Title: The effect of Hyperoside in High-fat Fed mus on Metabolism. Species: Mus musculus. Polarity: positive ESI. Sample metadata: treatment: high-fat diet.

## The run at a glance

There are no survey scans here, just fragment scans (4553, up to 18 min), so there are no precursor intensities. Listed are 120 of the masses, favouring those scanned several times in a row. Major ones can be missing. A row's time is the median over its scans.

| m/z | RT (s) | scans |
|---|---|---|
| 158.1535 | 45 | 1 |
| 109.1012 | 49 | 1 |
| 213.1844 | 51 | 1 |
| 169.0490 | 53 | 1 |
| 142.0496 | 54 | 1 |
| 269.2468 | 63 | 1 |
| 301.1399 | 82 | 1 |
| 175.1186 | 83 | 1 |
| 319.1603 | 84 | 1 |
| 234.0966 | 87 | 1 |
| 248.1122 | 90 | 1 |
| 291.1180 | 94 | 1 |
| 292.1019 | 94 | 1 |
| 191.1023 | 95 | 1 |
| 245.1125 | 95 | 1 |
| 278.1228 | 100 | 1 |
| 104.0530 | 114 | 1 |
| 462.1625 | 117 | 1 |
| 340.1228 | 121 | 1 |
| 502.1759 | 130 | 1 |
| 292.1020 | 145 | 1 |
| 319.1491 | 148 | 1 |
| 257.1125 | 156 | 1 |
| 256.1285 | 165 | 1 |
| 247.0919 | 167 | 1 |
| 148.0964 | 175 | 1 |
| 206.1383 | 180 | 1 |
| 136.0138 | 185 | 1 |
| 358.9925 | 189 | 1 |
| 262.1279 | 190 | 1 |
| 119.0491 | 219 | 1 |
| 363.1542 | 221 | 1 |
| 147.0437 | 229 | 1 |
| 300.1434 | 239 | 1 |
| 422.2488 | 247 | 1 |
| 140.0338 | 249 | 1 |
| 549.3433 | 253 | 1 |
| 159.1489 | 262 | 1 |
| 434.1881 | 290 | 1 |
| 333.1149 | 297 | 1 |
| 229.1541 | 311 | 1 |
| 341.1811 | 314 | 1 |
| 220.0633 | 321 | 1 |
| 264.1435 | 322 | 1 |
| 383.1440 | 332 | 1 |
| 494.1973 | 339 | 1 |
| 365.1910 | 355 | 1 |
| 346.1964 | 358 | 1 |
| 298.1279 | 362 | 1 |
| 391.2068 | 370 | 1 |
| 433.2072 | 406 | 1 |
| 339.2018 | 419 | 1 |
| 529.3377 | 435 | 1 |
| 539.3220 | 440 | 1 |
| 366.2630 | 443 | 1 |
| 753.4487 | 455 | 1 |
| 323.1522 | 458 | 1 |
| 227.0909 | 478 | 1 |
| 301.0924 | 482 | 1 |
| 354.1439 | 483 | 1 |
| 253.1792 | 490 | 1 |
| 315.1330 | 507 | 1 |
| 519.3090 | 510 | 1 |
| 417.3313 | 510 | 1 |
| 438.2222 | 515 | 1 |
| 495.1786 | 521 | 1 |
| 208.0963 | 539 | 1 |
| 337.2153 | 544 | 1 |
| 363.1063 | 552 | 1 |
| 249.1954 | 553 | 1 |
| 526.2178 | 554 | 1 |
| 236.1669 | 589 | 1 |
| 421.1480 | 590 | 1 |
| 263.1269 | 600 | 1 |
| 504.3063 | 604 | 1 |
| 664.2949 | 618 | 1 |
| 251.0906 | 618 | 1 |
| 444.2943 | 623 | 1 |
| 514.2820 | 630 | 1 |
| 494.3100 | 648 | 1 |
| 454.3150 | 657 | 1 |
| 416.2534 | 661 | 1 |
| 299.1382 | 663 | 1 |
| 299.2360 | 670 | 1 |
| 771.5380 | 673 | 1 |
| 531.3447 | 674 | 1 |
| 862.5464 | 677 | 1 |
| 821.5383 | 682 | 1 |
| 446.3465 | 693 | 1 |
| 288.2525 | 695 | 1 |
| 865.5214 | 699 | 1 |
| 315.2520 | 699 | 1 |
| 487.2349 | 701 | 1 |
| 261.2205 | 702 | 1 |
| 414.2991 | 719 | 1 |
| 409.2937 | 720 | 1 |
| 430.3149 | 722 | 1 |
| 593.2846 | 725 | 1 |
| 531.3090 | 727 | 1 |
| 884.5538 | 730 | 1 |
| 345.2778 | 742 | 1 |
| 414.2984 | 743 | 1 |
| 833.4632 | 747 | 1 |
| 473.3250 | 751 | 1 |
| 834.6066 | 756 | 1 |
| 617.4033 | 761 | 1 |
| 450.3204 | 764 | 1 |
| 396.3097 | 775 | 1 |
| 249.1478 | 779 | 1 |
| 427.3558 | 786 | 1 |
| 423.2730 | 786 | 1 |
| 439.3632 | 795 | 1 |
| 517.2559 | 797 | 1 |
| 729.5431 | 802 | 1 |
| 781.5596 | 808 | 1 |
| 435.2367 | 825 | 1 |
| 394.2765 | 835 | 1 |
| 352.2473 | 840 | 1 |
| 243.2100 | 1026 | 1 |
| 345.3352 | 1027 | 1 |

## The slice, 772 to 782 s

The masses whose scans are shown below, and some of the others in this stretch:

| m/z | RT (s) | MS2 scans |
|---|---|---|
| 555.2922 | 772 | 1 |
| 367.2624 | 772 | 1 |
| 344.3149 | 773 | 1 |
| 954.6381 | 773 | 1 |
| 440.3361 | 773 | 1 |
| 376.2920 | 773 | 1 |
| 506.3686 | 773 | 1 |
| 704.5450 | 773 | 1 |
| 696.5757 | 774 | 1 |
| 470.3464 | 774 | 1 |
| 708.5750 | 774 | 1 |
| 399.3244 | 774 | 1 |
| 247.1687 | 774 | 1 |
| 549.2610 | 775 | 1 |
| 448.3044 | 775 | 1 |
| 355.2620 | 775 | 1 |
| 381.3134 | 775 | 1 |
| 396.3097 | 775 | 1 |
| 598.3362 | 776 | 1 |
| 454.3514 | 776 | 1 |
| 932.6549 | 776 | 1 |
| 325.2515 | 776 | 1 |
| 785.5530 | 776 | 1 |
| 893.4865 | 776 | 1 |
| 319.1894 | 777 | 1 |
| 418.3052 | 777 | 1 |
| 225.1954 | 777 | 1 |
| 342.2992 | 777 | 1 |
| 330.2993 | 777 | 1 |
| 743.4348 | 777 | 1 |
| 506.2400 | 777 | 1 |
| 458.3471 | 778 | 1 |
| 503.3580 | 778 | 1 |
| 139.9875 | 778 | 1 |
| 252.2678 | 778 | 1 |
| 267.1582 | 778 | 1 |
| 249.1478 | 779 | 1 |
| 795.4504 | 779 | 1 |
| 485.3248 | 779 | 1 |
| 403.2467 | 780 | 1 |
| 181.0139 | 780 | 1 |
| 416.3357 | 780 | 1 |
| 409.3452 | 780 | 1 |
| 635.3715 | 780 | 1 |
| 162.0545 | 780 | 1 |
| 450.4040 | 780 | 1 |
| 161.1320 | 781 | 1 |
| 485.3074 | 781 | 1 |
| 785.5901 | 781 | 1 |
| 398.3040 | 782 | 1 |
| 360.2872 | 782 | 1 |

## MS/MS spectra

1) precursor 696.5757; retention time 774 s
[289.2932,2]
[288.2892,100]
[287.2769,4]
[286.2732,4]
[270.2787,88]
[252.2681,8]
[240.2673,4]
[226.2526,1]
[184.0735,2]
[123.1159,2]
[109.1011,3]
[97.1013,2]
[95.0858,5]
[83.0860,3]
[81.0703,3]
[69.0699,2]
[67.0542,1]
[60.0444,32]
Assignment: Best formula C41H77NO7 as [M+H]+; not identified further.
Peak formulas, by exact mass:
288.2892 C17H38NO2+
286.2732 C17H36NO2+
270.2787 C17H36NO+
252.2681 C17H34N+
95.0858 C7H11+
60.0444 C2H6NO+

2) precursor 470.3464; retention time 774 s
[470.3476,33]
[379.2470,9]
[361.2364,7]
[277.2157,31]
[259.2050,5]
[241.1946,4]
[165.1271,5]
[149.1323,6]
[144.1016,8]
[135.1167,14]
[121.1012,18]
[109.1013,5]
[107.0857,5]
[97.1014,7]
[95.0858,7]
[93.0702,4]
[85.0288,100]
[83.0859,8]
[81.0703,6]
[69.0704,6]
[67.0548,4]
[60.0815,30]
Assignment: acylcarnitine; CAR 19:2;O2; C26H47NO6; [M+H]+. The places of the oxygens and of any double bond are not determined.
Peak formulas, by exact mass:
470.3476 C26H48NO6+ precursor
277.2157 C18H29O2+
165.1271 C11H17O+
149.1323 C11H17+
144.1016 C7H14NO2+
135.1167 C10H15+
121.1012 C9H13+
109.1013 C8H13+
107.0857 C8H11+
97.1014 C7H13+
95.0858 C7H11+
85.0288 C4H5O2+
83.0859 C6H11+
81.0703 C6H9+
69.0704 C5H9+
67.0548 C5H7+
60.0815 C3H10N+

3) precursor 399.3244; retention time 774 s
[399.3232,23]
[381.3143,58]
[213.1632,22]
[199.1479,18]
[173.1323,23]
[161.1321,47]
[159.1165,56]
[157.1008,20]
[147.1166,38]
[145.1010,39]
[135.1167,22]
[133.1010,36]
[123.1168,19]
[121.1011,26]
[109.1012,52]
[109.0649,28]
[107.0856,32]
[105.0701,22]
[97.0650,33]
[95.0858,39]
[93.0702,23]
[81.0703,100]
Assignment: Composition C27H43O2+; not identified further. Class: Steroids and steroid derivatives.
Peak formulas, by exact mass:
399.3232 C27H43O2+ precursor
381.3143 C27H41O+ (loss of H2O)
213.1632 C16H21+
199.1479 C15H19+
173.1323 C13H17+
161.1321 C12H17+
159.1165 C12H15+
157.1008 C12H13+
147.1166 C11H15+
145.1010 C11H13+
135.1167 C10H15+
133.1010 C10H13+
123.1168 C9H15+
121.1011 C9H13+
109.1012 C8H13+
109.0649 C7H9O+
107.0856 C8H11+
105.0701 C8H9+
97.0650 C6H9O+
95.0858 C7H11+
93.0702 C7H9+
81.0703 C6H9+

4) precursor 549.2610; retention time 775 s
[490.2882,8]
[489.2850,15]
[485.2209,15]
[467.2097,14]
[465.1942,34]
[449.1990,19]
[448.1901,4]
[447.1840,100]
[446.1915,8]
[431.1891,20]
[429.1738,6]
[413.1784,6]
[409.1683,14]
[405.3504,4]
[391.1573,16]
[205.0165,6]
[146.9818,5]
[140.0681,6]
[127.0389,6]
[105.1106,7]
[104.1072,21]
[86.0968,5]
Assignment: Small ions: 127.0389 C6H7O3+, 104.1072 C5H14NO+, 86.0968 C5H12N+.

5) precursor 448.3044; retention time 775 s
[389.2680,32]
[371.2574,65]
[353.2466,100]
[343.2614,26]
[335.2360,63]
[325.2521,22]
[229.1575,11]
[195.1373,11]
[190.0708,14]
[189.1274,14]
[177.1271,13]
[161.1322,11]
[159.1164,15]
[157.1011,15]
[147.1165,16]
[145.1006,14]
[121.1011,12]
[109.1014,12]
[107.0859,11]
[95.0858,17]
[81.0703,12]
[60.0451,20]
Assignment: Likely formula C26H38O5 ([M+NH4]+, ion C26H42NO5+). Class: Steroids and steroid derivatives.
Peak formulas, by exact mass:
389.2680 C24H37O4+ (loss of C2H5NO)
371.2574 C24H35O3+ (loss of C2H7NO2)
353.2466 C24H33O2+
335.2360 C24H31O+
325.2521 C23H33O+
195.1373 C12H19O2+
190.0708 C7H12NO5+
189.1274 C13H17O+
177.1271 C12H17O+
161.1322 C12H17+
159.1164 C12H15+
157.1011 C12H13+
147.1165 C11H15+
145.1006 C11H13+
121.1011 C9H13+
109.1014 C8H13+
107.0859 C8H11+
95.0858 C7H11+
81.0703 C6H9+

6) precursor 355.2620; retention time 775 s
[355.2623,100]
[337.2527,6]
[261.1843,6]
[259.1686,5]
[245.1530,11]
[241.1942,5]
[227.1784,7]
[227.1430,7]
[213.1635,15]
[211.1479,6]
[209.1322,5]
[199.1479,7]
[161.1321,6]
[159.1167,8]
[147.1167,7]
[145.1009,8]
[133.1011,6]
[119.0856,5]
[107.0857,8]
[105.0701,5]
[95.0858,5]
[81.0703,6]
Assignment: Composition C24H35O2+; not identified further. Class: Steroids and steroid derivatives.
Peak formulas, by exact mass:
355.2623 C24H35O2+ precursor
337.2527 C24H33O+ (loss of H2O)
261.1843 C17H25O2+ (loss of C7H10)
259.1686 C17H23O2+ (loss of C7H12)
245.1530 C16H21O2+
241.1942 C18H25+
227.1784 C17H23+
227.1430 C16H19O+
213.1635 C16H21+
211.1479 C16H19+
209.1322 C16H17+
199.1479 C15H19+
161.1321 C12H17+
159.1167 C12H15+
147.1167 C11H15+
145.1009 C11H13+
133.1011 C10H13+
119.0856 C9H11+
107.0857 C8H11+
105.0701 C8H9+
95.0858 C7H11+
81.0703 C6H9+

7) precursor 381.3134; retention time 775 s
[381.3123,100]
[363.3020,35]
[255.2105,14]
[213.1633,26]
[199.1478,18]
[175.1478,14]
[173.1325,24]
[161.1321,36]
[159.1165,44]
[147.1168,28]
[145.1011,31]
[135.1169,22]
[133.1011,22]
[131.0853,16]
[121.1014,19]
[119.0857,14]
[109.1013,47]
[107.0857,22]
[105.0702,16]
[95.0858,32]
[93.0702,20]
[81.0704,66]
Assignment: Small ions: 173.1325 C13H17+, 161.1321 C12H17+, 159.1165 C12H15+, 147.1168 C11H15+, 145.1011 C11H13+, 135.1169 C10H15+, 133.1011 C10H13+, 131.0853 C10H11+, 121.1014 C9H13+, 119.0857 C9H11+, 109.1013 C8H13+, 107.0857 C8H11+, 105.0702 C8H9+, 95.0858 C7H11+, 93.0702 C7H9+.

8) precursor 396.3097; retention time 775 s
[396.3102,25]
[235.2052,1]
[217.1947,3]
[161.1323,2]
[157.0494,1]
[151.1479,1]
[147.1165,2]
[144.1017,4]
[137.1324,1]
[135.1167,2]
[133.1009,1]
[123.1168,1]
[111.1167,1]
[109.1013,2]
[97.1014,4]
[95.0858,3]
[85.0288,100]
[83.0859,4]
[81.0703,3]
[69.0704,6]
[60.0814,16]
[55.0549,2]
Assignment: Lipid: CAR 16:2 (C23H41NO4, [M+H]+). Double-bond position and branching are not determined.
Peak formulas, by exact mass:
396.3102 C23H42NO4+ precursor
144.1017 C7H14NO2+
85.0288 C4H5O2+
83.0859 C6H11+
69.0704 C5H9+
60.0814 C3H10N+

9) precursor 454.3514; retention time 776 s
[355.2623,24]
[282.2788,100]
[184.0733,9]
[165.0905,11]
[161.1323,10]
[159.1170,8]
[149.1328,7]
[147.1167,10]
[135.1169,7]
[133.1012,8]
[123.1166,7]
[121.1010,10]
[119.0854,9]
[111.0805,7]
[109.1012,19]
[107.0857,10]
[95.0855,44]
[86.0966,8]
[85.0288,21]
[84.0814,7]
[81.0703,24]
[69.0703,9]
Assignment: Best ion formula, uncertain: C26H48NO5+.
Peak formulas, by exact mass:
355.2623 C24H35O2+
282.2788 C18H36NO+
165.0905 C10H13O2+
161.1323 C12H17+
159.1170 C12H15+
149.1328 C11H17+
147.1167 C11H15+
135.1169 C10H15+
133.1012 C10H13+
123.1166 C9H15+
121.1010 C9H13+
119.0854 C9H11+
111.0805 C7H11O+
109.1012 C8H13+
107.0857 C8H11+
95.0855 C7H11+
86.0966 C5H12N+
85.0288 C4H5O2+
84.0814 C5H10N+
81.0703 C6H9+
69.0703 C5H9+

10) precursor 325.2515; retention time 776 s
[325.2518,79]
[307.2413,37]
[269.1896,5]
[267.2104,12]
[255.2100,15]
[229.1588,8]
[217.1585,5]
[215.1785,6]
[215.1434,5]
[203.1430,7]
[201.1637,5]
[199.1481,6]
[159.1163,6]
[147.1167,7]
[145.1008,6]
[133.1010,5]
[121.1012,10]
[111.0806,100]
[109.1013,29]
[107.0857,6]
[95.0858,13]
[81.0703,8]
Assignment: Composition C23H33O+; not identified further.
Peak formulas, by exact mass:
325.2518 C23H33O+ precursor
307.2413 C23H31+ (loss of H2O)
269.1896 C19H25O+ (loss of C4H8)
267.2104 C20H27+ (loss of C3H6O)
255.2100 C19H27+ (loss of C4H6O)
229.1588 C16H21O+ (loss of C7H12)
217.1585 C15H21O+
215.1785 C16H23+
215.1434 C15H19O+
203.1430 C14H19O+
201.1637 C15H21+
199.1481 C15H19+
159.1163 C12H15+
147.1167 C11H15+
145.1008 C11H13+
133.1010 C10H13+
121.1012 C9H13+
111.0806 C7H11O+
109.1013 C8H13+
107.0857 C8H11+
95.0858 C7H11+
81.0703 C6H9+

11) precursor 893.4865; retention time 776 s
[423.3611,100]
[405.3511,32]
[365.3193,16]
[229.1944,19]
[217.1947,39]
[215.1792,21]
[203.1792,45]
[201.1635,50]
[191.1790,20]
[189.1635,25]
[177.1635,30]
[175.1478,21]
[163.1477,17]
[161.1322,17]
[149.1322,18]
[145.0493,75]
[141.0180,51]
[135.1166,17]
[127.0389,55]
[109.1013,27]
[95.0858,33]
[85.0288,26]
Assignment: Best ion formula, uncertain: C47H73O16+.
Peak formulas, by exact mass:
423.3611 C30H47O+
405.3511 C30H45+
365.3193 C27H41+
229.1944 C17H25+
217.1947 C16H25+
215.1792 C16H23+
203.1792 C15H23+
201.1635 C15H21+
191.1790 C14H23+
189.1635 C14H21+
177.1635 C13H21+
175.1478 C13H19+
163.1477 C12H19+
161.1322 C12H17+
149.1322 C11H17+
145.0493 C6H9O4+
141.0180 C6H5O4+
135.1166 C10H15+
127.0389 C6H7O3+
109.1013 C8H13+
95.0858 C7H11+
85.0288 C4H5O2+

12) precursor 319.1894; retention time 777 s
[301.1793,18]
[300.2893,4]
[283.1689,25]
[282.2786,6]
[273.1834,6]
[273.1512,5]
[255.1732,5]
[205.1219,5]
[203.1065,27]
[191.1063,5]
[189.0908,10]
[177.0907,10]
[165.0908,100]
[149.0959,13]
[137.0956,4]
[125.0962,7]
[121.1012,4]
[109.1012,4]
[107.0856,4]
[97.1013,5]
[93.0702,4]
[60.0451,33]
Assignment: Likely formula C19H26O4 ([M+H]+, ion C19H27O4+).
Peak formulas, by exact mass:
301.1793 C19H25O3+ (loss of H2O)
283.1689 C19H23O2+ (loss of 2 H2O)
255.1732 C18H23O+ (loss of CH2O2 + H2O)
205.1219 C13H17O2+
203.1065 C13H15O2+
191.1063 C12H15O2+
189.0908 C12H13O2+
177.0907 C11H13O2+
165.0908 C10H13O2+
149.0959 C10H13O+
125.0962 C8H13O+
109.1012 C8H13+
107.0856 C8H11+
97.1013 C7H13+
93.0702 C7H9+
Structure candidates for C19H26O4 [M+H]+, most likely first:
Cc1c(C)c2c(c(C)c1O)C=CC(C)(CCCC(C)C(=O)O)O2 (in silico): 0.12
none of these: 0.88

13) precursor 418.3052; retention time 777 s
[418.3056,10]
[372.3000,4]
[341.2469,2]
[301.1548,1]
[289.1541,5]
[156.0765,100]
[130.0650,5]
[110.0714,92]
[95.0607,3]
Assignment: Likely formula C24H39N3O3 ([M+H]+, ion C24H40N3O3+). Class: Carboxylic acids and derivatives.
Peak formulas, by exact mass:
418.3056 C24H40N3O3+ precursor
372.3000 C23H38N3O+ (loss of CH2O2)
289.1541 C16H21N2O3+
156.0765 C6H10N3O2+
130.0650 C9H8N+
110.0714 C5H8N3+

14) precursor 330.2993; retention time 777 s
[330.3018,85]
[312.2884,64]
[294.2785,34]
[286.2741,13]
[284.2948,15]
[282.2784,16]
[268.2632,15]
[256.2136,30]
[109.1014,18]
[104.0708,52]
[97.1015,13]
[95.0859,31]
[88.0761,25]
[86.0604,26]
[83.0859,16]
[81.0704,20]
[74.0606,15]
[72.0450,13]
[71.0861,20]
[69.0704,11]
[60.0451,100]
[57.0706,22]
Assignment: Likely formula C19H39NO3 ([M+H]+, ion C19H40NO3+).
Peak formulas, by exact mass:
330.3018 C19H40NO3+ precursor
294.2785 C19H36NO+ (loss of 2 H2O)
286.2741 C17H36NO2+ (loss of C2H4O)
284.2948 C18H38NO+ (loss of CH2O2)
282.2784 C18H36NO+ (loss of CH4O2)
268.2632 C17H34NO+ (loss of C2H6O2)
109.1014 C8H13+
104.0708 C4H10NO2+
97.1015 C7H13+
95.0859 C7H11+
88.0761 C4H10NO+
86.0604 C4H8NO+
83.0859 C6H11+
81.0704 C6H9+
74.0606 C3H8NO+
72.0450 C3H6NO+
71.0861 C5H11+
69.0704 C5H9+
60.0451 C2H6NO+
57.0706 C4H9+

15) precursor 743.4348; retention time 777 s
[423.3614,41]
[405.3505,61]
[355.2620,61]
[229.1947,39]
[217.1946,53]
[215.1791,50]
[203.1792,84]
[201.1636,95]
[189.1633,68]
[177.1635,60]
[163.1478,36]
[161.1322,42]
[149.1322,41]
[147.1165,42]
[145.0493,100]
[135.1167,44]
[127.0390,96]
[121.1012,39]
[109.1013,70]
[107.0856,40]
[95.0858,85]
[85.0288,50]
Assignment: Formula candidates: C42H63O11+ 0.73. If right, neutral C42H62O11, [M+H]+. If C42H63O11+: assigned ions: 423.3614 C30H47O+, 405.3505 C30H45+, 355.2620 C24H35O2+, 229.1947 C17H25+, 217.1946 C16H25+, 215.1791 C16H23+, 203.1792 C15H23+, 201.1636 C15H21+, 189.1633 C14H21+, 177.1635 C13H21+, 163.1478 C12H19+, 161.1322 C12H17+, 149.1322 C11H17+, 147.1165 C11H15+, 145.0493 C6H9O4+, 135.1167 C10H15+, 127.0390 C6H7O3+, 121.1012 C9H13+, 109.1013 C8H13+, 107.0856 C8H11+, 95.0858 C7H11+, 85.0288 C4H5O2+.

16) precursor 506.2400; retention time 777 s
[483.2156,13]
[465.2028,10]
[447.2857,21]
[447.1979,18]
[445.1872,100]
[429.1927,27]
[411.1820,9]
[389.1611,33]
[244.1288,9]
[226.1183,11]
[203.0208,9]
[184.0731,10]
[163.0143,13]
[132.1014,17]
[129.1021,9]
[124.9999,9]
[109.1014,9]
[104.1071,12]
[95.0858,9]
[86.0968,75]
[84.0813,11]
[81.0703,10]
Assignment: Small ions: 132.1014 C6H14NO2+, 129.1021 C6H13N2O+, 109.1014 C8H13+, 104.1071 C5H14NO+, 95.0858 C7H11+, 86.0968 C5H12N+, 81.0703 C6H9+.

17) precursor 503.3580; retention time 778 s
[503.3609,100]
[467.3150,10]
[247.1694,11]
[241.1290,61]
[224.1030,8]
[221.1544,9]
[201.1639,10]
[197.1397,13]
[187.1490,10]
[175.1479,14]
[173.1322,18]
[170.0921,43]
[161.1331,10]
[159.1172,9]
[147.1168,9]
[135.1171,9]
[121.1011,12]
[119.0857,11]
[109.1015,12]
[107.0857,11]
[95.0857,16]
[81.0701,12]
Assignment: Likely formula C28H46N4O4 ([M+H]+, ion C28H47N4O4+).
Peak formulas, by exact mass:
503.3609 C28H47N4O4+ precursor
467.3150 C28H41N3O3+•
247.1694 C16H23O2+
241.1290 C10H17N4O3+
224.1030 C10H14N3O3+
221.1544 C14H21O2+
201.1639 C15H21+
197.1397 C9H17N4O+
187.1490 C14H19+
175.1479 C13H19+
173.1322 C13H17+
170.0921 C7H12N3O2+
161.1331 C12H17+
159.1172 C12H15+
147.1168 C11H15+
135.1171 C10H15+
121.1011 C9H13+
119.0857 C9H11+
109.1015 C8H13+
107.0857 C8H11+
95.0857 C7H11+
81.0701 C6H9+
Structure candidates for C28H46N4O4 [M+H]+, most likely first:
CCCCCC=CCC=CCCCCCCCC(=O)NCCC(=O)NC(Cc1cncn1C)C(=O)O (in silico): 0.22
none of these: 0.78

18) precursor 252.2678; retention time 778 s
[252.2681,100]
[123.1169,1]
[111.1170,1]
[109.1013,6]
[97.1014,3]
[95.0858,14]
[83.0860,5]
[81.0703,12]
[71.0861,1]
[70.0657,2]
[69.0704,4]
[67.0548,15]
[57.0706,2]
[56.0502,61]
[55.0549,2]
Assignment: Composition C17H34N+; not identified further.
Peak formulas, by exact mass:
252.2681 C17H34N+ precursor
109.1013 C8H13+
97.1014 C7H13+
95.0858 C7H11+
83.0860 C6H11+
81.0703 C6H9+
69.0704 C5H9+
67.0548 C5H7+
56.0502 C3H6N+

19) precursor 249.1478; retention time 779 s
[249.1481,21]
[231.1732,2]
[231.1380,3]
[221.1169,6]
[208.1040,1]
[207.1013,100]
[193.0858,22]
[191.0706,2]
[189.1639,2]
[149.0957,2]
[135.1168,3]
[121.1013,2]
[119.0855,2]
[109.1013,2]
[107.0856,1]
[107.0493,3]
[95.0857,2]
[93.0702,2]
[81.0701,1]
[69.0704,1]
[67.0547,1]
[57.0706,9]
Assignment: Composition C15H21O3+; not identified further.
Peak formulas, by exact mass:
249.1481 C15H21O3+ precursor
221.1169 C13H17O3+ (loss of C2H4)
207.1013 C12H15O3+ (loss of C3H6)
193.0858 C11H13O3+ (loss of C4H8)
57.0706 C4H9+

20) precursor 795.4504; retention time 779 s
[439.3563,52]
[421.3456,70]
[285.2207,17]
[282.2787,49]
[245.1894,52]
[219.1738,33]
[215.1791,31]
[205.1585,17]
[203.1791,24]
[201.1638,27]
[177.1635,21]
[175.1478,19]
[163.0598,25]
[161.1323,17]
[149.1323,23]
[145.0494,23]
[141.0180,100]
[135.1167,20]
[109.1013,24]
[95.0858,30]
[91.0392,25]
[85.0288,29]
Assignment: Likely formula C42H66O14 ([M+H]+, ion C42H67O14+).
Peak formulas, by exact mass:
439.3563 C30H47O2+
421.3456 C30H45O+
285.2207 C20H29O+
245.1894 C17H25O+
219.1738 C15H23O+
215.1791 C16H23+
205.1585 C14H21O+
203.1791 C15H23+
201.1638 C15H21+
177.1635 C13H21+
175.1478 C13H19+
163.0598 C6H11O5+
161.1323 C12H17+
149.1323 C11H17+
145.0494 C6H9O4+
141.0180 C6H5O4+
135.1167 C10H15+
109.1013 C8H13+
95.0858 C7H11+
91.0392 C3H7O3+
85.0288 C4H5O2+
Structure candidates for C42H66O14 [M+H]+, most likely first:
CC1(C)CC(=O)C2(C)CCC3(C)C(=CCC4C5(C)CCC(OC6OC(C(=O)O)C(O)C(O)C6OC6OC(CO)C(O)C(O)C6O)C(C)(CO)C5CCC43C)C2C1: 0.11
none of these: 0.89

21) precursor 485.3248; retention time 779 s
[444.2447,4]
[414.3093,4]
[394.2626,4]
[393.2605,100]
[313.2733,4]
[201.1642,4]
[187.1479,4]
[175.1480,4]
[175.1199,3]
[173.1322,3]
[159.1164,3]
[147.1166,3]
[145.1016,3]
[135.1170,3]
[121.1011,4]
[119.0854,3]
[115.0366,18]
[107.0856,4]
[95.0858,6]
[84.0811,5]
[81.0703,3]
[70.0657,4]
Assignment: Best ion formula, uncertain: C30H45O5+. The call may need more than this one scan.

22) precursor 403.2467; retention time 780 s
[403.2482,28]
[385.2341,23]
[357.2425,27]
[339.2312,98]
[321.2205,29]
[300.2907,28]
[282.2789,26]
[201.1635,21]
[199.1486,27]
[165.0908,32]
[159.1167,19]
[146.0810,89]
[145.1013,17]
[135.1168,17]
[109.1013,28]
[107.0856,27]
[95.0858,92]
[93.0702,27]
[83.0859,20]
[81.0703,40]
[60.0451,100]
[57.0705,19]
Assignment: Likely formula C24H34O5 ([M+H]+, ion C24H35O5+).
Peak formulas, by exact mass:
403.2482 C24H35O5+ precursor
357.2425 C23H33O3+ (loss of CH2O2)
339.2312 C23H31O2+ (loss of CH2O2 + H2O)
321.2205 C23H29O+
201.1635 C15H21+
199.1486 C15H19+
165.0908 C10H13O2+
159.1167 C12H15+
145.1013 C11H13+
135.1168 C10H15+
109.1013 C8H13+
107.0856 C8H11+
95.0858 C7H11+
93.0702 C7H9+
83.0859 C6H11+
81.0703 C6H9+
57.0705 C4H9+
Structure candidates for C24H34O5 [M+H]+, most likely first:
CC12CCC(OC=O)CC1CCC1C2CCC2(C)C(C3=CC(=O)OC3)CCC12O: 0.18
CC12CCC3C(CCC4CCCCC43COC=O)C1(O)CCC2C1=CC(=O)OC1: 0.08
CC12CCC(O)(C=O)CC1CCC1C2CCC2(C)C(C3=CC(=O)OC3)CCC12O: 0.07
CC12CCC(O)CC1CCC1C2CCC2(C)C(C3=CC(=O)OC3)CCC12OC=O: 0.06
CC(C)C1CC23CCC4C(C)(C(=O)O)CCCC4(C)C2CC1C1C(=O)OC(=O)C13 (in silico): 0.03
none of these: 0.58

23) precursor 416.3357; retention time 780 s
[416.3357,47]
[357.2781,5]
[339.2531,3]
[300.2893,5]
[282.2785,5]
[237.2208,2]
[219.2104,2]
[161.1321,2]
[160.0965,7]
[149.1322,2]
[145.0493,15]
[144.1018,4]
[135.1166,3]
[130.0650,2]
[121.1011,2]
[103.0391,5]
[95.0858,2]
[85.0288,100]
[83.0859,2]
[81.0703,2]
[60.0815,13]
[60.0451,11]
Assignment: acylcarnitine; CAR 16:0;O; C23H45NO5; [M+H]+. The places of the oxygens and of any double bond are not determined.
Peak formulas, by exact mass:
416.3357 C23H46NO5+ precursor
300.2893 C18H38NO2+
282.2785 C18H36NO+
160.0965 C7H14NO3+
145.0493 C6H9O4+
103.0391 C4H7O3+
85.0288 C4H5O2+
60.0815 C3H10N+
60.0451 C2H6NO+

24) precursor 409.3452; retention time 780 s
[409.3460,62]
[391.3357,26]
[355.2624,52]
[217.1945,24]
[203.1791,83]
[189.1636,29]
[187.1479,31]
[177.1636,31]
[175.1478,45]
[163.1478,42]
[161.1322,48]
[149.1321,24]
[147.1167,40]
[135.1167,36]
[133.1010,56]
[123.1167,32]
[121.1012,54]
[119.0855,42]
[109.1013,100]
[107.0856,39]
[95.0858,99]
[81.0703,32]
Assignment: Neutral losses: H2O to 391.3357. Small ions: 163.1478 C12H19+, 161.1322 C12H17+, 149.1321 C11H17+, 147.1167 C11H15+, 135.1167 C10H15+, 133.1010 C10H13+, 123.1167 C9H15+, 121.1012 C9H13+, 119.0855 C9H11+, 109.1013 C8H13+, 107.0856 C8H11+, 95.0858 C7H11+, 81.0703 C6H9+.

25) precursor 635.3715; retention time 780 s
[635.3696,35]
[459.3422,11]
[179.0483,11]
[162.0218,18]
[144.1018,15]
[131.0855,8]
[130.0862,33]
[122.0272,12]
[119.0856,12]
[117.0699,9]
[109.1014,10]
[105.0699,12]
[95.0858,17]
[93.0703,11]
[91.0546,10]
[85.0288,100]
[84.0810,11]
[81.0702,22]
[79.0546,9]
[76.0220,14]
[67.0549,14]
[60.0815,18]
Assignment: Small ions: 144.1018 C7H14NO2+, 131.0855 C10H11+, 130.0862 C6H12NO2+, 119.0856 C9H11+, 117.0699 C9H9+, 109.1014 C8H13+, 105.0699 C8H9+, 95.0858 C7H11+, 93.0703 C7H9+, 91.0546 C7H7+, 85.0288 C4H5O2+, 84.0810 C5H10N+, 81.0702 C6H9+, 79.0546 C6H7+.

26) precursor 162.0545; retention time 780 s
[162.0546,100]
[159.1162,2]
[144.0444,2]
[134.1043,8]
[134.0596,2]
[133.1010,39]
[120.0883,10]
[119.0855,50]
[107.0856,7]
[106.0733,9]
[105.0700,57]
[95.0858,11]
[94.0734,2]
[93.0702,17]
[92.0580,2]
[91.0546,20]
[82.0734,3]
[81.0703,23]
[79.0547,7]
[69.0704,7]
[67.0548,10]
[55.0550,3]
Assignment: Best ion formula, uncertain: C9H8NO2+.

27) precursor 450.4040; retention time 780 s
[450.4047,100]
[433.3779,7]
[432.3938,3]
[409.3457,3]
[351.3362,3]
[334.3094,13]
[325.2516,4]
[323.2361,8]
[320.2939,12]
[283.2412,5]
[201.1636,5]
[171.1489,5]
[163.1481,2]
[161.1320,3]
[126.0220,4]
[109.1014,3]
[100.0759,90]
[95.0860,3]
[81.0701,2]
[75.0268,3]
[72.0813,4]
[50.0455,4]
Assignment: Likely formula C27H51N3O2 ([M+H]+, ion C27H52N3O2+). Class: Carboxylic acids and derivatives.
Peak formulas, by exact mass:
450.4047 C27H52N3O2+ precursor
433.3779 C27H49N2O2+ (loss of NH3)
334.3094 C22H40NO+
320.2939 C21H38NO+
201.1636 C15H21+
171.1489 C9H19N2O+
100.0759 C5H10NO+
72.0813 C4H10N+
Structure candidates for C27H51N3O2 [M+H]+, most likely first:
CCCCCC=CCC=CCCCCCCCC(=O)NCCCCNCCCNC(C)=O (in silico): 0.15
none of these: 0.85

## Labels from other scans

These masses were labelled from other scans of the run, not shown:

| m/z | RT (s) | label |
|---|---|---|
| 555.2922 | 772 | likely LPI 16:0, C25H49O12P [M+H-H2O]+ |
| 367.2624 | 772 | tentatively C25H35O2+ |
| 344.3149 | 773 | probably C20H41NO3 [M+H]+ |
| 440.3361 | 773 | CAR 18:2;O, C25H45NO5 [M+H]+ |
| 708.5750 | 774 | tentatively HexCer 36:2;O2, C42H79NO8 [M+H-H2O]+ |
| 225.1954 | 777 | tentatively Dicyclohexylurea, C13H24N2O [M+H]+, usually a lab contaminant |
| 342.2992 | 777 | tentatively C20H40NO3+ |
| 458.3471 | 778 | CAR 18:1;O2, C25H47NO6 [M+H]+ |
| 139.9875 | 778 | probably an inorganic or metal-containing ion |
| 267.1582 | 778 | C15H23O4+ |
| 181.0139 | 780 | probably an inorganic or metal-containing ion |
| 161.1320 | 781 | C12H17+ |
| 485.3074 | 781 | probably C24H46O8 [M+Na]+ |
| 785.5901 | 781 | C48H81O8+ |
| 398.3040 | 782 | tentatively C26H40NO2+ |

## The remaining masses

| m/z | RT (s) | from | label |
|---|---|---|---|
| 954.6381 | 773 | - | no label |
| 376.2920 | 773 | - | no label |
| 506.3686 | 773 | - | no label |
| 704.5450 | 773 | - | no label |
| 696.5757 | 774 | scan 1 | probably C41H77NO7 [M+H]+ |
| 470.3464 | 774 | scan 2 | CAR 19:2;O2, C26H47NO6 [M+H]+ |
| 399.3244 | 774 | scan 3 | C27H43O2+ |
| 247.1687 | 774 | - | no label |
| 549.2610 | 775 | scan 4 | no label |
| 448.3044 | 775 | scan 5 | probably C26H38O5 [M+NH4]+ |
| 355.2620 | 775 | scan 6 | C24H35O2+ |
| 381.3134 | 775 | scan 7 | no label |
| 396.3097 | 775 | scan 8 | CAR 16:2, C23H41NO4 [M+H]+ |
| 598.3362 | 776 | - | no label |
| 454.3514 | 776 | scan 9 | tentatively C26H48NO5+ |
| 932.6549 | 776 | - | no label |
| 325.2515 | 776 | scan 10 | C23H33O+ |
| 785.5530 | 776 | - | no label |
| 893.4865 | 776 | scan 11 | tentatively C47H73O16+ |
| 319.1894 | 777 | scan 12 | probably C19H26O4 [M+H]+ |
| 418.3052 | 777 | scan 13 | probably C24H39N3O3 [M+H]+ |
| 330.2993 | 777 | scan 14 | probably C19H39NO3 [M+H]+ |
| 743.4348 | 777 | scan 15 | no label |
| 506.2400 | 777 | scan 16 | no label |
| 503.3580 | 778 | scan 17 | probably C28H46N4O4 [M+H]+ |
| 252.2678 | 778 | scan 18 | C17H34N+ |
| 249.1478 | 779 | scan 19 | C15H21O3+ |
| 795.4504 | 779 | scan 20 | probably C42H66O14 [M+H]+ |
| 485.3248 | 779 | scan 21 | tentatively C30H45O5+ |
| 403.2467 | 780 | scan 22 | probably C24H34O5 [M+H]+ |
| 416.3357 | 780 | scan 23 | CAR 16:0;O, C23H45NO5 [M+H]+ |
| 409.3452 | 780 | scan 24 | no label |
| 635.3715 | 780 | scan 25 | no label |
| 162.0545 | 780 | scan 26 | tentatively C9H8NO2+ |
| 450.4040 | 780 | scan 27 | probably C27H51N3O2 [M+H]+ |
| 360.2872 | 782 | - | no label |